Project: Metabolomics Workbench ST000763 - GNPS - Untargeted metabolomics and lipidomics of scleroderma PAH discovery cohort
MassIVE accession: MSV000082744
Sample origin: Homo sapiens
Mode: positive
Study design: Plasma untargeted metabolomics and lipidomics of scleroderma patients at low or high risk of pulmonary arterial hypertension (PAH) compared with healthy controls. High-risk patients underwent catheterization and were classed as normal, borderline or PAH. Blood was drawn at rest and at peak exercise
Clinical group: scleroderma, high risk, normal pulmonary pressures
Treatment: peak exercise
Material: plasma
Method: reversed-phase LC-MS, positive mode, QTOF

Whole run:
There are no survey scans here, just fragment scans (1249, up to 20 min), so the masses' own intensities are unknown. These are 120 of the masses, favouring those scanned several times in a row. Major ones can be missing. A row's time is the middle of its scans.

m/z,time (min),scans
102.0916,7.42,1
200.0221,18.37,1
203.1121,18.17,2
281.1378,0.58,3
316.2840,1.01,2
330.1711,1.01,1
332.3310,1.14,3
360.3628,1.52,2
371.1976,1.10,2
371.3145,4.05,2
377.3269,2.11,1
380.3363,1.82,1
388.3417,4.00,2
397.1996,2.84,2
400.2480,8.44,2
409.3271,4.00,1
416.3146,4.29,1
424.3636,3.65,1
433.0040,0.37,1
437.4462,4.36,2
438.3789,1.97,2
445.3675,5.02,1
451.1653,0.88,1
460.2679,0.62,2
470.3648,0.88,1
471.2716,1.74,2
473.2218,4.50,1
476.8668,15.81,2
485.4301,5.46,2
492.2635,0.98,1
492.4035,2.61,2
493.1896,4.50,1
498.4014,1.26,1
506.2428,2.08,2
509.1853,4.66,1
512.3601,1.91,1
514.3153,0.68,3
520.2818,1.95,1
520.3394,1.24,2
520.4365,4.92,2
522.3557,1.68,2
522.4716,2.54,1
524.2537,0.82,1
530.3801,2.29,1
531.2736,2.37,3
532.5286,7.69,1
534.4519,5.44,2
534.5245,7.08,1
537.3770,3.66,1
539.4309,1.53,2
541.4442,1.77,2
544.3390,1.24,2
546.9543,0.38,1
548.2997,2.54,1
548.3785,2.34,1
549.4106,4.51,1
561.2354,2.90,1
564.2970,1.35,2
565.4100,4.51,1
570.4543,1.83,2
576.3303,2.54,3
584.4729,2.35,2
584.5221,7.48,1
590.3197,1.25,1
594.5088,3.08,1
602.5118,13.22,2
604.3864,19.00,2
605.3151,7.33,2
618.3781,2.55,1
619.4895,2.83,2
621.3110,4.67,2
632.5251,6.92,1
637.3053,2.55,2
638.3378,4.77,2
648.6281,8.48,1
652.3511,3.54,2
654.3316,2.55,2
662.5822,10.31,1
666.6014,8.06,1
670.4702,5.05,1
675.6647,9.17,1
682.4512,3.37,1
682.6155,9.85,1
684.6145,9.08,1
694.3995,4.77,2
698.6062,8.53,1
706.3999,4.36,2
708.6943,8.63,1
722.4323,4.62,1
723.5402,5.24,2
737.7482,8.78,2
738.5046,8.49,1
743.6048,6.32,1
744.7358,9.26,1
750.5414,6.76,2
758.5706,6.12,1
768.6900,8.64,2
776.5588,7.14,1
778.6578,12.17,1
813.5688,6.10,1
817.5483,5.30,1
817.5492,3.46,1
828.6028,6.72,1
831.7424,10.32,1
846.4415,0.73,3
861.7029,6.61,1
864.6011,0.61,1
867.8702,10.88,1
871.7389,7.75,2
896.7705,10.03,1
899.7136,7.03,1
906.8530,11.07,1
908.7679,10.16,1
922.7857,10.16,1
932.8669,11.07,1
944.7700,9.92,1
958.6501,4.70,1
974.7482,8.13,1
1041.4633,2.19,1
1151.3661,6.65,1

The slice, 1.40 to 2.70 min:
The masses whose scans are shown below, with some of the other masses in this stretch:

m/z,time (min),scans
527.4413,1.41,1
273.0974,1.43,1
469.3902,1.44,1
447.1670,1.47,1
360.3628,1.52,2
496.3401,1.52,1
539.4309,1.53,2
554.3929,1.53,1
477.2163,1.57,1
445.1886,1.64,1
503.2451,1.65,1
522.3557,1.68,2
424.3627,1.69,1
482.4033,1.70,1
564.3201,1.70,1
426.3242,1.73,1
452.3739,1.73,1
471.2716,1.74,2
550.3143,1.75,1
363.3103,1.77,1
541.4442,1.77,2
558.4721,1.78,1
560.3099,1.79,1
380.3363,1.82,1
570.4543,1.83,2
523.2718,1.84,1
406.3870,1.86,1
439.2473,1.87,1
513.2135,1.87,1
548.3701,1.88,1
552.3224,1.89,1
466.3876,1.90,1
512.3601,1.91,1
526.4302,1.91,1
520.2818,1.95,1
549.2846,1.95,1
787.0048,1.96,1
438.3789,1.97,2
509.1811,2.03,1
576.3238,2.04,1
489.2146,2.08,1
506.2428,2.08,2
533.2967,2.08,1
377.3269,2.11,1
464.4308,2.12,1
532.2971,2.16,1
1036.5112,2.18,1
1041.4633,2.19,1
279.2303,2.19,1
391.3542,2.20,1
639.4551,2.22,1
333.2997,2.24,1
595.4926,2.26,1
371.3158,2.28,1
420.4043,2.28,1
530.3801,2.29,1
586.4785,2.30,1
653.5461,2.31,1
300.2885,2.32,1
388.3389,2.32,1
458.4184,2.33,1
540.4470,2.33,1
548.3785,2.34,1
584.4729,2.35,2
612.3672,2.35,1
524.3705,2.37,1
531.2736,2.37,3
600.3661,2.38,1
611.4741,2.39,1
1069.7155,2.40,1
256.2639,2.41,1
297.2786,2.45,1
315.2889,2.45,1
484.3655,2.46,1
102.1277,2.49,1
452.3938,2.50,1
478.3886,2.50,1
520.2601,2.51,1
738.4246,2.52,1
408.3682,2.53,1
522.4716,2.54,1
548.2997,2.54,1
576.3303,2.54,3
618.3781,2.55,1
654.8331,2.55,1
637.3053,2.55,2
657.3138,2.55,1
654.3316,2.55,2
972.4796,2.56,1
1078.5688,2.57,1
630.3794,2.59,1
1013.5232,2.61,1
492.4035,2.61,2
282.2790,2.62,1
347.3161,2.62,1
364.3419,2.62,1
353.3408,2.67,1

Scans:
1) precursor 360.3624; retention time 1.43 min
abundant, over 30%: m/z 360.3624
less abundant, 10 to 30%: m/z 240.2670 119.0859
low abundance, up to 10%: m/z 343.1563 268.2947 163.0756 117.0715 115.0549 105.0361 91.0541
Likely formula C25H46N ([M]+, ion C25H46N+). (p = 0.95).
Chance of each structure for C25H46N [M]+: (4-ethylphenyl)methyl-dimethyl-tetradecylazanium, CCCCCCCCCCCCCC[N+](C)(C)Cc1ccc(CC)cc1: 47%; other: 53%
Peak formulas, by exact mass: 360.3624: C25H46N+ precursor; 240.2670: C16H34N+ (loss of C9H12); 119.0859: C9H11+; 91.0541: C7H7+

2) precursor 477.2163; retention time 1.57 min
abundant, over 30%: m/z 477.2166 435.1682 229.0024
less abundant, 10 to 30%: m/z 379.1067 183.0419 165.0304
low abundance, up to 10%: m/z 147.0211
Tentative composition C22H39O7P2+. (p = 0.74).
Peak formulas, by exact mass: 477.2166: C22H39O7P2+ precursor; 435.1682: C19H33O7P2+ (loss of C3H6); 379.1067: C15H25O7P2+ (loss of C7H14); 229.0024: C5H11O6P2+; 165.0304: C5H10O4P+; 147.0211: C5H8O3P+

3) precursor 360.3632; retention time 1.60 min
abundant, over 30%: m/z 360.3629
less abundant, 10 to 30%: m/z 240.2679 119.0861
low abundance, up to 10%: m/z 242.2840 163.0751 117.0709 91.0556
[M]+ of C25H46N; a weak lead is (4-ethylphenyl)methyl-dimethyl-tetradecylazanium, CCCCCCCCCCCCCC[N+](C)(C)Cc1ccc(CC)cc1 or something close to it. (p = 0.62).
Peak formulas, by exact mass: 360.3629: C25H46N+ precursor; 242.2840: C16H36N+ (loss of C9H10); 240.2679: C16H34N+ (loss of C9H12); 119.0861: C9H11+; 117.0709: C9H9+

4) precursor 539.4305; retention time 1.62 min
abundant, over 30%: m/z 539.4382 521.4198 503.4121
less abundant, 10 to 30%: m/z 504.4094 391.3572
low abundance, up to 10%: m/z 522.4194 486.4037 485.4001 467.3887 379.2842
Likely formula C32H58O6 ([M+H]+, ion C32H59O6+). (p = 0.72).
Chance of each structure for C32H58O6 [M+H]+: 13,20-dioxodotriacontanedioic acid, O=C(O)CCCCCCCCCCCC(=O)CCCCCCC(=O)CCCCCCCCCCCC(=O)O: 11%; other: 89%
Peak formulas, by exact mass: 521.4198: C32H57O5+ (loss of H2O); 503.4121: C32H55O4+ (loss of 2 H2O); 485.4001: C32H53O3+ (loss of 3 H2O); 467.3887: C32H51O2+; 391.3572: C26H47O2+ (loss of C6H12O4); 379.2842: C23H39O4+ (loss of C9H20O2)

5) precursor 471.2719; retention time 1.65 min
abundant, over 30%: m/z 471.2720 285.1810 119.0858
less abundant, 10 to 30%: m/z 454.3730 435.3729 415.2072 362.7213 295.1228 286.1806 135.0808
Tentative composition C26H40NaO6+. (p = 0.52).
Peak formulas, by exact mass: 471.2720: C26H40NaO6+ precursor; 415.2072: C22H32NaO6+ (loss of C4H8); 285.1810: C17H26NaO2+ (loss of C9H14O4); 135.0808: C9H11O+; 119.0858: C9H11+

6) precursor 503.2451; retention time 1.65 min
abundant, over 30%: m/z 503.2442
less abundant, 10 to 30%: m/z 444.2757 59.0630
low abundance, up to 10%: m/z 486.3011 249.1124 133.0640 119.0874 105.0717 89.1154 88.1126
Small ions: 88.1126 C5H14N+. No confident formula. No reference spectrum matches.

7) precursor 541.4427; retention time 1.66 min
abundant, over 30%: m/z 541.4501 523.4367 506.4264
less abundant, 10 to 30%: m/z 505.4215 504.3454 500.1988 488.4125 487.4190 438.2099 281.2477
Tentative composition C32H61O6+. A better scan would help confirm this.

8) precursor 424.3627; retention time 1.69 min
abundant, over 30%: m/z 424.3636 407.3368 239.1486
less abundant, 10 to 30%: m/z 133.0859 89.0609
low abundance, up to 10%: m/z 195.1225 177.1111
Likely Laureth-5, CCCCCCCCCCCCOCCOCCOCCOCCOCCO or a close isomer (C22H46O6, [M+NH4]+). (p = 0.78).
Peak formulas, by exact mass: 424.3636: C22H50NO6+ precursor; 407.3368: C22H47O6+ (loss of NH3); 239.1486: C10H23O6+ (loss of C12H27N); 195.1225: C8H19O5+

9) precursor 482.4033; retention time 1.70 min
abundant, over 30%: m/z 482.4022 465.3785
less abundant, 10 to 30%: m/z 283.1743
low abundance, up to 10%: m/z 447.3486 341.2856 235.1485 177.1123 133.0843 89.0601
Likely formula C25H52O7 ([M+NH4]+, ion C25H56NO7+). (p = 0.86).
Chance of each structure for C25H52O7 [M+NH4]+: CCCCCCCCCCCCCOCCOCCOCCOCCOCCOCCO: 33%; CC(C)CCCCCCCCCCOCCOCCOCCOCCOCCOCCO: 15%; other: 52%
Peak formulas, by exact mass: 482.4022: C25H56NO7+ precursor; 465.3785: C25H53O7+ (loss of NH3); 283.1743: C12H27O7+ (loss of C13H29N)

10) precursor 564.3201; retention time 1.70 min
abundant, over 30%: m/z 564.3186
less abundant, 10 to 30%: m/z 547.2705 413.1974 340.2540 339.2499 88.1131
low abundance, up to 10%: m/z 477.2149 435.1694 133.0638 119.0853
Small ions: 119.0853 C9H11+, 88.1131 C5H14N+. No confident formula. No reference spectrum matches.

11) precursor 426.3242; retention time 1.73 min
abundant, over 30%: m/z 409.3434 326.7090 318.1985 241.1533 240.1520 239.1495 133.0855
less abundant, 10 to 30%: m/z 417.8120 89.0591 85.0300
Small ions: 89.0591 C4H9O2+. Often a marker: 89.0591 (polyethylene glycol unit); isomers are possible. No confident formula. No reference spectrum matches.

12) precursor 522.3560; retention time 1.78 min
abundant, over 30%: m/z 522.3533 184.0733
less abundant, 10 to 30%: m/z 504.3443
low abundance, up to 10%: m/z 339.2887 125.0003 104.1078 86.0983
Fragments are those of a lysophosphatidylcholine. Mass fits LPC 18:1, C26H52NO7P, as [M+H]+. Double-bond position and branching are not determined.
Peak formulas, by exact mass: 522.3533: C26H53NO7P+ precursor; 504.3443: C26H51NO6P+ (loss of H2O); 339.2887: C21H39O3+ (loss of C5H14NO4P); 184.0733: C5H15NO4P+; 125.0003: C2H6O4P+; 104.1078: C5H14NO+

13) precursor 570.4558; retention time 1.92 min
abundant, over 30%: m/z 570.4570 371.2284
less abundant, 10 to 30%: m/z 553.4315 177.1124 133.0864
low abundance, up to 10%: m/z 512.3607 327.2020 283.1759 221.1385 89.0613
Likely formula C29H60O9 ([M+NH4]+, ion C29H64NO9+). (p = 0.96).
Chance of each structure for C29H60O9 [M+NH4]+: CCCCCCCCCCCC(C)OCCOCCOCCOCCOCCOCCOCCOCCO: 23%; CCCCCCCCCCCCCOCCOCCOCCOCCOCCOCCOCCOCCO: 6%; CCCCCCC(CCCCCC)OCCOCCOCCOCCOCCOCCOCCOCCO (in silico): 3%; other: 68%
Peak formulas, by exact mass: 570.4570: C29H64NO9+ precursor; 553.4315: C29H61O9+ (loss of NH3); 371.2284: C16H35O9+ (loss of C13H29N); 327.2020: C14H31O8+; 283.1759: C12H27O7+; 221.1385: C10H21O5+; 177.1124: C8H17O4+; 133.0864: C6H13O3+

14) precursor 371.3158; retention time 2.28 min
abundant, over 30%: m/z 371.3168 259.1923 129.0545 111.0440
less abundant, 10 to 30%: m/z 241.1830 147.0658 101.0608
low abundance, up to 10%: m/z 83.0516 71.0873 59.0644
Tentative composition C22H43O4+. A better scan would help confirm this. (p = 0.87).
Peak formulas, by exact mass: 371.3168: C22H43O4+ precursor; 147.0658: C6H11O4+; 129.0545: C6H9O3+; 111.0440: C6H7O2+; 101.0608: C5H9O2+

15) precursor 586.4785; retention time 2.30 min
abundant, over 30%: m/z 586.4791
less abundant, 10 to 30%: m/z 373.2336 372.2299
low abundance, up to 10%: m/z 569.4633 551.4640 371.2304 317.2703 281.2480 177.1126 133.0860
Tentative composition C30H66NO9+. What was isolated is the M+2 isotope of that ion.

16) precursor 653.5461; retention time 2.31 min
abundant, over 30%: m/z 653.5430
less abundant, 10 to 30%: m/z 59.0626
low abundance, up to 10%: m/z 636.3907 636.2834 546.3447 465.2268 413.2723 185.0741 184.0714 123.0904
Tentative composition C38H73N2O6+. This ion alone may not settle the call.

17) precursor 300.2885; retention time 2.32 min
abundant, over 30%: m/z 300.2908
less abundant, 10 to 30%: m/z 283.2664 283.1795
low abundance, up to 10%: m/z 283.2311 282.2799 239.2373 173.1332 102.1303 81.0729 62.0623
Ion formula C18H38NO2+; adduct and structure open. A better scan would help confirm this.

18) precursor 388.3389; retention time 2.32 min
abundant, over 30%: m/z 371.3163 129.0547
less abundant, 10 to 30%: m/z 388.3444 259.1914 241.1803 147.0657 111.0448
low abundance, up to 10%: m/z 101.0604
[M+NH4]+ of C22H42O4, probably Di(2-ethylhexyl) adipate, CCCCC(CC)COC(=O)CCCCC(=O)OCC(CC)CCCC. (p = 0.85). Likely class: Fatty Acyls.
Chance of each structure for C22H42O4 [M+NH4]+: Di(2-ethylhexyl) adipate, CCCCC(CC)COC(=O)CCCCC(=O)OCC(CC)CCCC: 85%; Dioctyl adipate, CCCCCCCCOC(=O)CCCCC(=O)OCCCCCCCC: 7%; other: 8%
Peak formulas, by exact mass: 388.3444: C22H46NO4+ precursor; 371.3163: C22H43O4+ (loss of NH3); 259.1914: C14H27O4+ (piece *OC(=O)CCCCC(=O)OCC(CC)CCCC); 147.0657: C6H11O4+; 129.0547: C6H9O3+; 111.0448: C6H7O2+; 101.0604: C5H9O2+

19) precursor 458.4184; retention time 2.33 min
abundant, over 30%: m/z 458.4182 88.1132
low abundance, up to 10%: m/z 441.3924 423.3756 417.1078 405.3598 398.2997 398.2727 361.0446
Small ions: 88.1132 C5H14N+. Ranked ion formulas (unconfirmed): C27H56NO4+ 0.66. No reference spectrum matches.

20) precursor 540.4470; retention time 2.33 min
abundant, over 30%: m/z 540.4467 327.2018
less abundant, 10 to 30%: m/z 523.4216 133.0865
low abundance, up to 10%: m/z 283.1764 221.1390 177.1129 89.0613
Likely formula C28H58O8 ([M+NH4]+, ion C28H62NO8+). (p = 0.87).
Chance of each structure for C28H58O8 [M+NH4]+: CCCCCCCCCCCCCCOCCOCCOCCOCCOCCOCCOCCO: 26%; CCCCCCCCCCCCC(C)OCCOCCOCCOCCOCCOCCOCCO (in silico): 6%; other: 68%
Peak formulas, by exact mass: 540.4467: C28H62NO8+ precursor; 523.4216: C28H59O8+ (loss of NH3); 327.2018: C14H31O8+; 283.1764: C12H27O7+

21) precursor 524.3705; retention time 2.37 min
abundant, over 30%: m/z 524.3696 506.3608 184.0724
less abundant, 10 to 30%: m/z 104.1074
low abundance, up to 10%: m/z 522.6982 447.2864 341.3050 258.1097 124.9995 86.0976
[M+H]+ of LPC 18:0, C26H54NO7P (rule-based lipid annotation). Branching and the place of the chain on the backbone are not determined.
Peak formulas, by exact mass: 524.3696: C26H55NO7P+ precursor; 506.3608: C26H53NO6P+ (loss of H2O); 447.2864: C23H44O6P+; 341.3050: C21H41O3+ (loss of C5H14NO4P); 258.1097: C8H21NO6P+; 184.0724: C5H15NO4P+; 124.9995: C2H6O4P+; 104.1074: C5H14NO+

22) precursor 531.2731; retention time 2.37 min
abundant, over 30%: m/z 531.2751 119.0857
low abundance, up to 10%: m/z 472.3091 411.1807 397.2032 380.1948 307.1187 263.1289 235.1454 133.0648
Small ions: 119.0857 C9H11+. Ranked ion formulas (unconfirmed): C25H43N2O8S+ 0.11. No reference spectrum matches.

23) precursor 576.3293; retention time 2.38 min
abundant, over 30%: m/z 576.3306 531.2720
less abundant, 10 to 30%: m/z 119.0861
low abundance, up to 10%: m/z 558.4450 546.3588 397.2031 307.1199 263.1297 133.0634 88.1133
Neutral losses: C2H7N to 531.2720. Small ions: 119.0861 C9H11+. No confident formula. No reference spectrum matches.

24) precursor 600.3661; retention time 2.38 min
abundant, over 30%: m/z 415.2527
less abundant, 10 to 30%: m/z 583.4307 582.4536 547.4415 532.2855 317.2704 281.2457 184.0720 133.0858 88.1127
Tentative composition C31H55NO8P+.

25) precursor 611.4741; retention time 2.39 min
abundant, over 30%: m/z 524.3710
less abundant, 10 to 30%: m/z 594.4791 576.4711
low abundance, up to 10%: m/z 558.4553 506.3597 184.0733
Tentative composition C32H67O10+. This ion alone may not settle the call. Much of the strong signal is not assigned to this ion.

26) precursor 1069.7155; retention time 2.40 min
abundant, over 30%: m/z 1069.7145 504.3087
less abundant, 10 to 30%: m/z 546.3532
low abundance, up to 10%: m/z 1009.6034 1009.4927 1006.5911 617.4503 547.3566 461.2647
Elutes with scan 21, and together they fit one molecule, C26H54NO7P, as [M+H]+ there and [2M+Na]+ here. Tentatively the lipid LPC 18:0 (C26H54NO7P, [2M+Na]+). This ion alone may not settle the call. (p = 0.50)

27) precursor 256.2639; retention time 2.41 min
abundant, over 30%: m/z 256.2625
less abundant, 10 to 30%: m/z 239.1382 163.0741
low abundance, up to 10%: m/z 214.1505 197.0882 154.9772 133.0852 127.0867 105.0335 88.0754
Tentative composition C16H34NO+.

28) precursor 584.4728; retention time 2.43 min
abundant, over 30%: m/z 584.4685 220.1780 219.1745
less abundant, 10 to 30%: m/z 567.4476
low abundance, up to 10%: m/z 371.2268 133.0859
[M+NH4]+ of C30H62O9; a weak lead is CCCCCCCCCCCCCCOCCOCCOCCOCCOCCOCCOCCOCCO or something close to it. A better scan would help confirm this. (p = 0.64).
Peak formulas, by exact mass: 584.4685: C30H66NO9+ precursor; 567.4476: C30H63O9+ (loss of NH3); 371.2268: C16H35O9+; 219.1745: C15H23O+; 133.0859: C6H13O3+

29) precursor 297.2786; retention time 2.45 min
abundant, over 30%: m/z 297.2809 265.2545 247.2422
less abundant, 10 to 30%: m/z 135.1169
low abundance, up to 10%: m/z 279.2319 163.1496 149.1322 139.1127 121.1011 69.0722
Ion formula C19H37O2+; adduct and structure open. (p = 0.99).
Peak formulas, by exact mass: 297.2809: C19H37O2+ precursor; 265.2545: C18H33O+ (loss of CH4O); 247.2422: C18H31+; 149.1322: C11H17+; 139.1127: C9H15O+ (loss of C10H22O); 135.1169: C10H15+; 121.1011: C9H13+

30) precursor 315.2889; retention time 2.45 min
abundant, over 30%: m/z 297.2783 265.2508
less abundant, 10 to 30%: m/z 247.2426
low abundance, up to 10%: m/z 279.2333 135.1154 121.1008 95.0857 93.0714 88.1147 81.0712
Likely formula C19H38O3 ([M+H]+, ion C19H39O3+). (p = 0.98).
Chance of each structure for C19H38O3 [M+H]+: methyl 11-hydroxyoctadecanoate, CCCCCCCC(O)CCCCCCCCCC(=O)OC: 9%; methyl 13-hydroxyoctadecanoate, CCCCCC(O)CCCCCCCCCCCC(=O)OC: 6%; methyl 6-hydroxyoctadecanoate, CCCCCCCCCCCCC(O)CCCCC(=O)OC: 5%; Octadecanoic acid, 7-hydroxy-, methyl ester, CCCCCCCCCCCC(O)CCCCCC(=O)OC: 5%; methyl (9R)-9-hydroxyoctadecanoate, CCCCCCCCCC(O)CCCCCCCC(=O)OC: 4%; other: 71%
Peak formulas, by exact mass: 297.2783: C19H37O2+ (loss of H2O); 265.2508: C18H33O+; 247.2426: C18H31+; 121.1008: C9H13+; 95.0857: C7H11+

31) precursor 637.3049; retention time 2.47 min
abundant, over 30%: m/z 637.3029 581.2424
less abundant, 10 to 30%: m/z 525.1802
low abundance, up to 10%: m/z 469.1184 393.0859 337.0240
Tentative composition C33H51O8P2+. This ion alone may not settle the call. (p = 0.76).
Peak formulas, by exact mass: 637.3029: C33H51O8P2+ precursor; 581.2424: C29H43O8P2+ (loss of C4H8); 525.1802: C25H35O8P2+ (loss of C8H16); 469.1184: C21H27O8P2+ (loss of C12H24); 393.0859: C15H23O8P2+

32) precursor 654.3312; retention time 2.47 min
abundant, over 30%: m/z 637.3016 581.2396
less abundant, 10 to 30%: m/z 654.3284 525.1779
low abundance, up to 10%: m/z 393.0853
Tentatively CC(C)(C)c1ccc(OP2(=O)OCC3(CO2)COP(=O)(Oc2ccc(C(C)(C)C)cc2C(C)(C)C)OC3)c(C(C)(C)C)c1 (C33H50O8P2, [M+NH4]+). (p = 0.63).
Chance of each structure for C33H50O8P2 [M+NH4]+: CC(C)(C)c1ccc(OP2(=O)OCC3(CO2)COP(=O)(Oc2ccc(C(C)(C)C)cc2C(C)(C)C)OC3)c(C(C)(C)C)c1: 63%; other: 37%
Peak formulas, by exact mass: 654.3284: C33H54NO8P2+ precursor; 637.3016: C33H51O8P2+ (loss of NH3); 581.2396: C29H43O8P2+ (loss of C4H11N); 525.1779: C25H35O8P2+ (loss of C8H19N); 393.0853: C15H23O8P2+

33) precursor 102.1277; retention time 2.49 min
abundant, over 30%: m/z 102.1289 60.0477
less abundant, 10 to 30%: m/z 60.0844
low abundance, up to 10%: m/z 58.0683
Tentative composition C6H16N+.

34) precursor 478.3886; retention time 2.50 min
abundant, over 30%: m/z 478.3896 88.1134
Ion formula C29H52NO4+; adduct and structure open. A better scan would help confirm this.

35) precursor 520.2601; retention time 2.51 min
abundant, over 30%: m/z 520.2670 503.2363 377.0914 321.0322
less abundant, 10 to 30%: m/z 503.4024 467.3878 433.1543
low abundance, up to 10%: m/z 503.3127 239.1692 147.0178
Neutral losses: NH3 to 503.2363. Ranked ion formulas (unconfirmed): C28H39N3NaO3S+ 0.09. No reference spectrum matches.

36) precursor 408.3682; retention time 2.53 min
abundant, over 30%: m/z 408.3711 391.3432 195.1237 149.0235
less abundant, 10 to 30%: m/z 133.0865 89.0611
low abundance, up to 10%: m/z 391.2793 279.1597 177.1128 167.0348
[M+NH4]+ of C22H46O5; a weak lead is 2-[2-[2-(2-tetradecoxyethoxy)ethoxy]ethoxy]ethanol, CCCCCCCCCCCCCCOCCOCCOCCOCCO or something close to it. (p = 0.62).
Peak formulas, by exact mass: 408.3711: C22H50NO5+ precursor; 391.3432: C22H47O5+ (loss of NH3); 195.1237: C8H19O5+

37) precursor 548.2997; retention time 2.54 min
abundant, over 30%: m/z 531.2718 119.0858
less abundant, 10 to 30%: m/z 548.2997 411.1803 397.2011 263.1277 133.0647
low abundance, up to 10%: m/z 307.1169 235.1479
Likely formula C33H38O6 ([M+NH4]+, ion C33H42NO6+). (p = 0.90).
Peak formulas, by exact mass: 548.2997: C33H42NO6+ precursor; 531.2718: C33H39O6+ (loss of NH3); 411.1803: C24H27O6+ (loss of C9H15N); 397.2011: C24H29O5+ (loss of C9H13NO); 307.1169: C16H19O6+; 263.1277: C15H19O4+; 235.1479: C18H19+; 133.0647: C9H9O+; 119.0858: C9H11+

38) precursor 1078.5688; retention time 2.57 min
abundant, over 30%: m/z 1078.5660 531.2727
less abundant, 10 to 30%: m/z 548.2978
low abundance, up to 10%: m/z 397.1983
Appears at about the same time as scan 37, and together they fit one molecule, C33H38O6, as [M+NH4]+ there and [2M+NH4]+ here. So this ion is probably C66H80NO12+.

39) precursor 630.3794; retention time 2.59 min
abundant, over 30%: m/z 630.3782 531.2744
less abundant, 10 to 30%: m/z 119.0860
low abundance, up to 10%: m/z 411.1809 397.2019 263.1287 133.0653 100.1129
Small ions: 119.0860 C9H11+, 100.1129 C6H14N+. Ranked ion formulas (unconfirmed): C39H52NO6+ 0.22. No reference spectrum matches.

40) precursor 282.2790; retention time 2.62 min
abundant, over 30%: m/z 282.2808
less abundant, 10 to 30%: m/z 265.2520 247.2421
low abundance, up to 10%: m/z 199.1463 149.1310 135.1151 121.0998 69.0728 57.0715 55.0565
Ion formula C18H36NO+; adduct and structure open.

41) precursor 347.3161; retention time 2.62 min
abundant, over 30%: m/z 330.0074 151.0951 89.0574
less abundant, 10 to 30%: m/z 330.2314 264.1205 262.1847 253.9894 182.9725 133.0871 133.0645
Tentative composition C20H43O4+. A better scan would help confirm this.

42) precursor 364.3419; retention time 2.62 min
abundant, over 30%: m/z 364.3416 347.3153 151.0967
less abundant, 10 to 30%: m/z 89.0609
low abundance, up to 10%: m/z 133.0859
Likely 2-[2-(2-tetradecoxyethoxy)ethoxy]ethanol, CCCCCCCCCCCCCCOCCOCCOCCO or a close isomer (C20H42O4, [M+NH4]+). (p = 0.72).
Peak formulas, by exact mass: 364.3416: C20H46NO4+ precursor; 347.3153: C20H43O4+ (loss of NH3); 151.0967: C6H15O4+

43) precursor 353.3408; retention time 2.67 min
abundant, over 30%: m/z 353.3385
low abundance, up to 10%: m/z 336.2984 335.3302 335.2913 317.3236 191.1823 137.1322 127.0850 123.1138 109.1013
Neutral losses: H2O to 335.3302. Small ions: 137.1322 C10H17+, 109.1013 C8H13+. No confident formula. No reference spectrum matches.

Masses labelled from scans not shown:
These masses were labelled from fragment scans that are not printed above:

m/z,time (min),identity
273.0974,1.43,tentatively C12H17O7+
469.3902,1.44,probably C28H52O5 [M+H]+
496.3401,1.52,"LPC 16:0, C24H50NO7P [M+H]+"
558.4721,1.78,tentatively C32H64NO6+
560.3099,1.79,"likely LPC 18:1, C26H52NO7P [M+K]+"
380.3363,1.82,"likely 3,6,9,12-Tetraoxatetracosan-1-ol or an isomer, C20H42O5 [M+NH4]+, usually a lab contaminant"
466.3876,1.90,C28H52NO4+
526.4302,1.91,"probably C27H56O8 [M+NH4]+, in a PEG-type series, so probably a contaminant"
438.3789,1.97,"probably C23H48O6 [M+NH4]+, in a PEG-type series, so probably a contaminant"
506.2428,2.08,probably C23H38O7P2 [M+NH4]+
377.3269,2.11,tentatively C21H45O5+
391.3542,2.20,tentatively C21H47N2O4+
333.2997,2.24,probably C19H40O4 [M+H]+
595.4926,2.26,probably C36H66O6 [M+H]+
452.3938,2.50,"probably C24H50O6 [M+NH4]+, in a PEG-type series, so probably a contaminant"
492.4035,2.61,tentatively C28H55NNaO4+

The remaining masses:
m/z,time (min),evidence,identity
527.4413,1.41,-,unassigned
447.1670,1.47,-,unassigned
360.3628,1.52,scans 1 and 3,"tentatively (4-ethylphenyl)methyl-dimethyl-tetradecylazanium or an isomer, C25H46N [M]+, usually a lab contaminant"
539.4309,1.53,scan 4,probably C32H58O6 [M+H]+
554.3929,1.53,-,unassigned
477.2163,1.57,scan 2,tentatively C22H39O7P2+
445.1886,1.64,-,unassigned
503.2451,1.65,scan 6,unassigned
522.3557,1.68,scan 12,"LPC 18:1, C26H52NO7P [M+H]+"
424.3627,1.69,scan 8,"likely Laureth-5 or an isomer, C22H46O6 [M+NH4]+, usually a lab contaminant"
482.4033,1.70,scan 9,"probably C25H52O7 [M+NH4]+, in a PEG-type series, so probably a contaminant"
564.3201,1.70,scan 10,unassigned
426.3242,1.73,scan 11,unassigned
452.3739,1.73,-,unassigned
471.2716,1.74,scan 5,tentatively C26H40NaO6+
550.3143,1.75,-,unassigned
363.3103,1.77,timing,"probably [M+H]+ of the molecule that gives 380.3363 (likely 3,6,9,12-Tetraoxatetracosan-1-ol or an isomer), usually a lab contaminant"
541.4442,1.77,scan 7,tentatively C32H61O6+
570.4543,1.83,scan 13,"probably C29H60O9 [M+NH4]+, in a PEG-type series, so probably a contaminant"
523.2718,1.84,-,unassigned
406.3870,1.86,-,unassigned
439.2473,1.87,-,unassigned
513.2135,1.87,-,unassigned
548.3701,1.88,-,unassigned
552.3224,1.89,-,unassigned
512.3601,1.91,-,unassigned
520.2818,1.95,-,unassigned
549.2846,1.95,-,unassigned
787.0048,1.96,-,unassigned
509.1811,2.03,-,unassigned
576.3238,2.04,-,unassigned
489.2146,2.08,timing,probably [M+H]+ of the molecule that gives 506.2428 (C23H38O7P2)
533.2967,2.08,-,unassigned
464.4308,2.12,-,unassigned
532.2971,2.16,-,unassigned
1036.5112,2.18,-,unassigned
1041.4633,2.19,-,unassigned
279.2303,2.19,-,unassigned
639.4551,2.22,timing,probably [M+2Na-H]+ of the molecule that gives 595.4926 (C36H66O6)
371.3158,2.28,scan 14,tentatively C22H43O4+
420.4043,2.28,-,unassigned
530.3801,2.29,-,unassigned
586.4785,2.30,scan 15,perhaps an isotope peak of C30H66NO9+
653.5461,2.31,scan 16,tentatively C38H73N2O6+
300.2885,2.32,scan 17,probably C18H38NO2+
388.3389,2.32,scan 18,"likely Di(2-ethylhexyl) adipate, C22H42O4 [M+NH4]+, usually a lab contaminant"
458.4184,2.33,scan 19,unassigned
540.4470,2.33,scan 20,"probably C28H58O8 [M+NH4]+, in a PEG-type series, so probably a contaminant"
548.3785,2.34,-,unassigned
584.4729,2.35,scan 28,"tentatively CCCCCCCCCCCCCCOCCOCCOCCOCCOCCOCCOCCOCCO or an isomer, C30H62O9 [M+NH4]+, usually a lab contaminant"
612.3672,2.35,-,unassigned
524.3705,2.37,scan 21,"LPC 18:0, C26H54NO7P [M+H]+"
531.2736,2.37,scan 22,unassigned
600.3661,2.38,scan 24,tentatively C31H55NO8P+
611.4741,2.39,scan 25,tentatively C32H67O10+ (the spectrum may be mixed)
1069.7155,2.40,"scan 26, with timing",probably [2M+Na]+ of the molecule that gives 524.3705 (LPC 18:0)
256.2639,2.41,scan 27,tentatively C16H34NO+
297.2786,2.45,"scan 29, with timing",probably [M+H-H2O]+ of the molecule that gives 315.2889 (C19H38O3)
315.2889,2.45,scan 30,probably C19H38O3 [M+H]+
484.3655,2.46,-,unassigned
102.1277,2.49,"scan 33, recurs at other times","tentatively C6H16N+ (perhaps background, or a peak's tail)"
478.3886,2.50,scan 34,probably C29H52NO4+
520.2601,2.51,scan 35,unassigned
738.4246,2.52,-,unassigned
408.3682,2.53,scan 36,"tentatively 2-[2-[2-(2-tetradecoxyethoxy)ethoxy]ethoxy]ethanol or an isomer, C22H46O5 [M+NH4]+, usually a lab contaminant"
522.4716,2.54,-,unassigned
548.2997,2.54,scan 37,probably C33H38O6 [M+NH4]+
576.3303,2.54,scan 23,unassigned
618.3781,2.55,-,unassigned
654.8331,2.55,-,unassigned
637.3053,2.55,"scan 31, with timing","probably [M+H]+ of the molecule that gives 654.3316 (C33H50O8P2), usually a lab contaminant"
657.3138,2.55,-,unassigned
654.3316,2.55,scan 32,"tentatively CC(C)(C)c1ccc(OP2(=O)OCC3(CO2)COP(=O)(Oc2ccc(C(C)(C)C)cc2C(C)(C)C)OC3)c(C(C)(C)C)c1, C33H50O8P2 [M+NH4]+, usually a lab contaminant"
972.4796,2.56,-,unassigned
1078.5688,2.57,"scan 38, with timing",probably [2M+NH4]+ of the molecule that gives 548.2997 (C33H38O6)
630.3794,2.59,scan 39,unassigned
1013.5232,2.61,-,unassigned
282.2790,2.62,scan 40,probably C18H36NO+
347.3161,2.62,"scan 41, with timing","probably [M+H]+ of the molecule that gives 364.3419 (likely 2-[2-(2-tetradecoxyethoxy)ethoxy]ethanol or an isomer), usually a lab contaminant"
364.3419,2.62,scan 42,"likely 2-[2-(2-tetradecoxyethoxy)ethoxy]ethanol or an isomer, C20H42O4 [M+NH4]+, usually a lab contaminant"
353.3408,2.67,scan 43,unassigned

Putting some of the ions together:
- At 1.82 min, 2 masses probably come from one molecule, likely 3,6,9,12-Tetraoxatetracosan-1-ol or an isomer (C20H42O5), usually a lab contaminant: 380.3363 [M+NH4]+ and 363.3103 [M+H]+.
- At 2.08 min, 2 masses probably come from one molecule, C23H38O7P2: 506.2428 [M+NH4]+ and 489.2146 [M+H]+.
- At 2.26 min, 2 masses probably come from one molecule, C36H66O6: 595.4926 [M+H]+ and 639.4551 [M+2Na-H]+.
- At 2.37 min, 2 masses probably come from one molecule, LPC 18:0 (C26H54NO7P): 524.3705 [M+H]+ and 1069.7155 [2M+Na]+.
- At 2.45 min, 2 masses probably come from one molecule, C19H38O3: 315.2889 [M+H]+ and 297.2786 [M+H-H2O]+.
- At 2.54 min, 2 masses probably come from one molecule, C33H38O6: 548.2997 [M+NH4]+ and 1078.5688 [2M+NH4]+.
- At 2.55 min, 2 masses probably come from one molecule, tentatively CC(C)(C)c1ccc(OP2(=O)OCC3(CO2)COP(=O)(Oc2ccc(C(C)(C)C)cc2C(C)(C)C)OC3)c(C(C)(C)C)c1 (C33H50O8P2), usually a lab contaminant: 654.3316 [M+NH4]+ and 637.3053 [M+H]+.
- At 2.62 min, 2 masses probably come from one molecule, likely 2-[2-(2-tetradecoxyethoxy)ethoxy]ethanol or an isomer (C20H42O4), usually a lab contaminant: 364.3419 [M+NH4]+ and 347.3161 [M+H]+.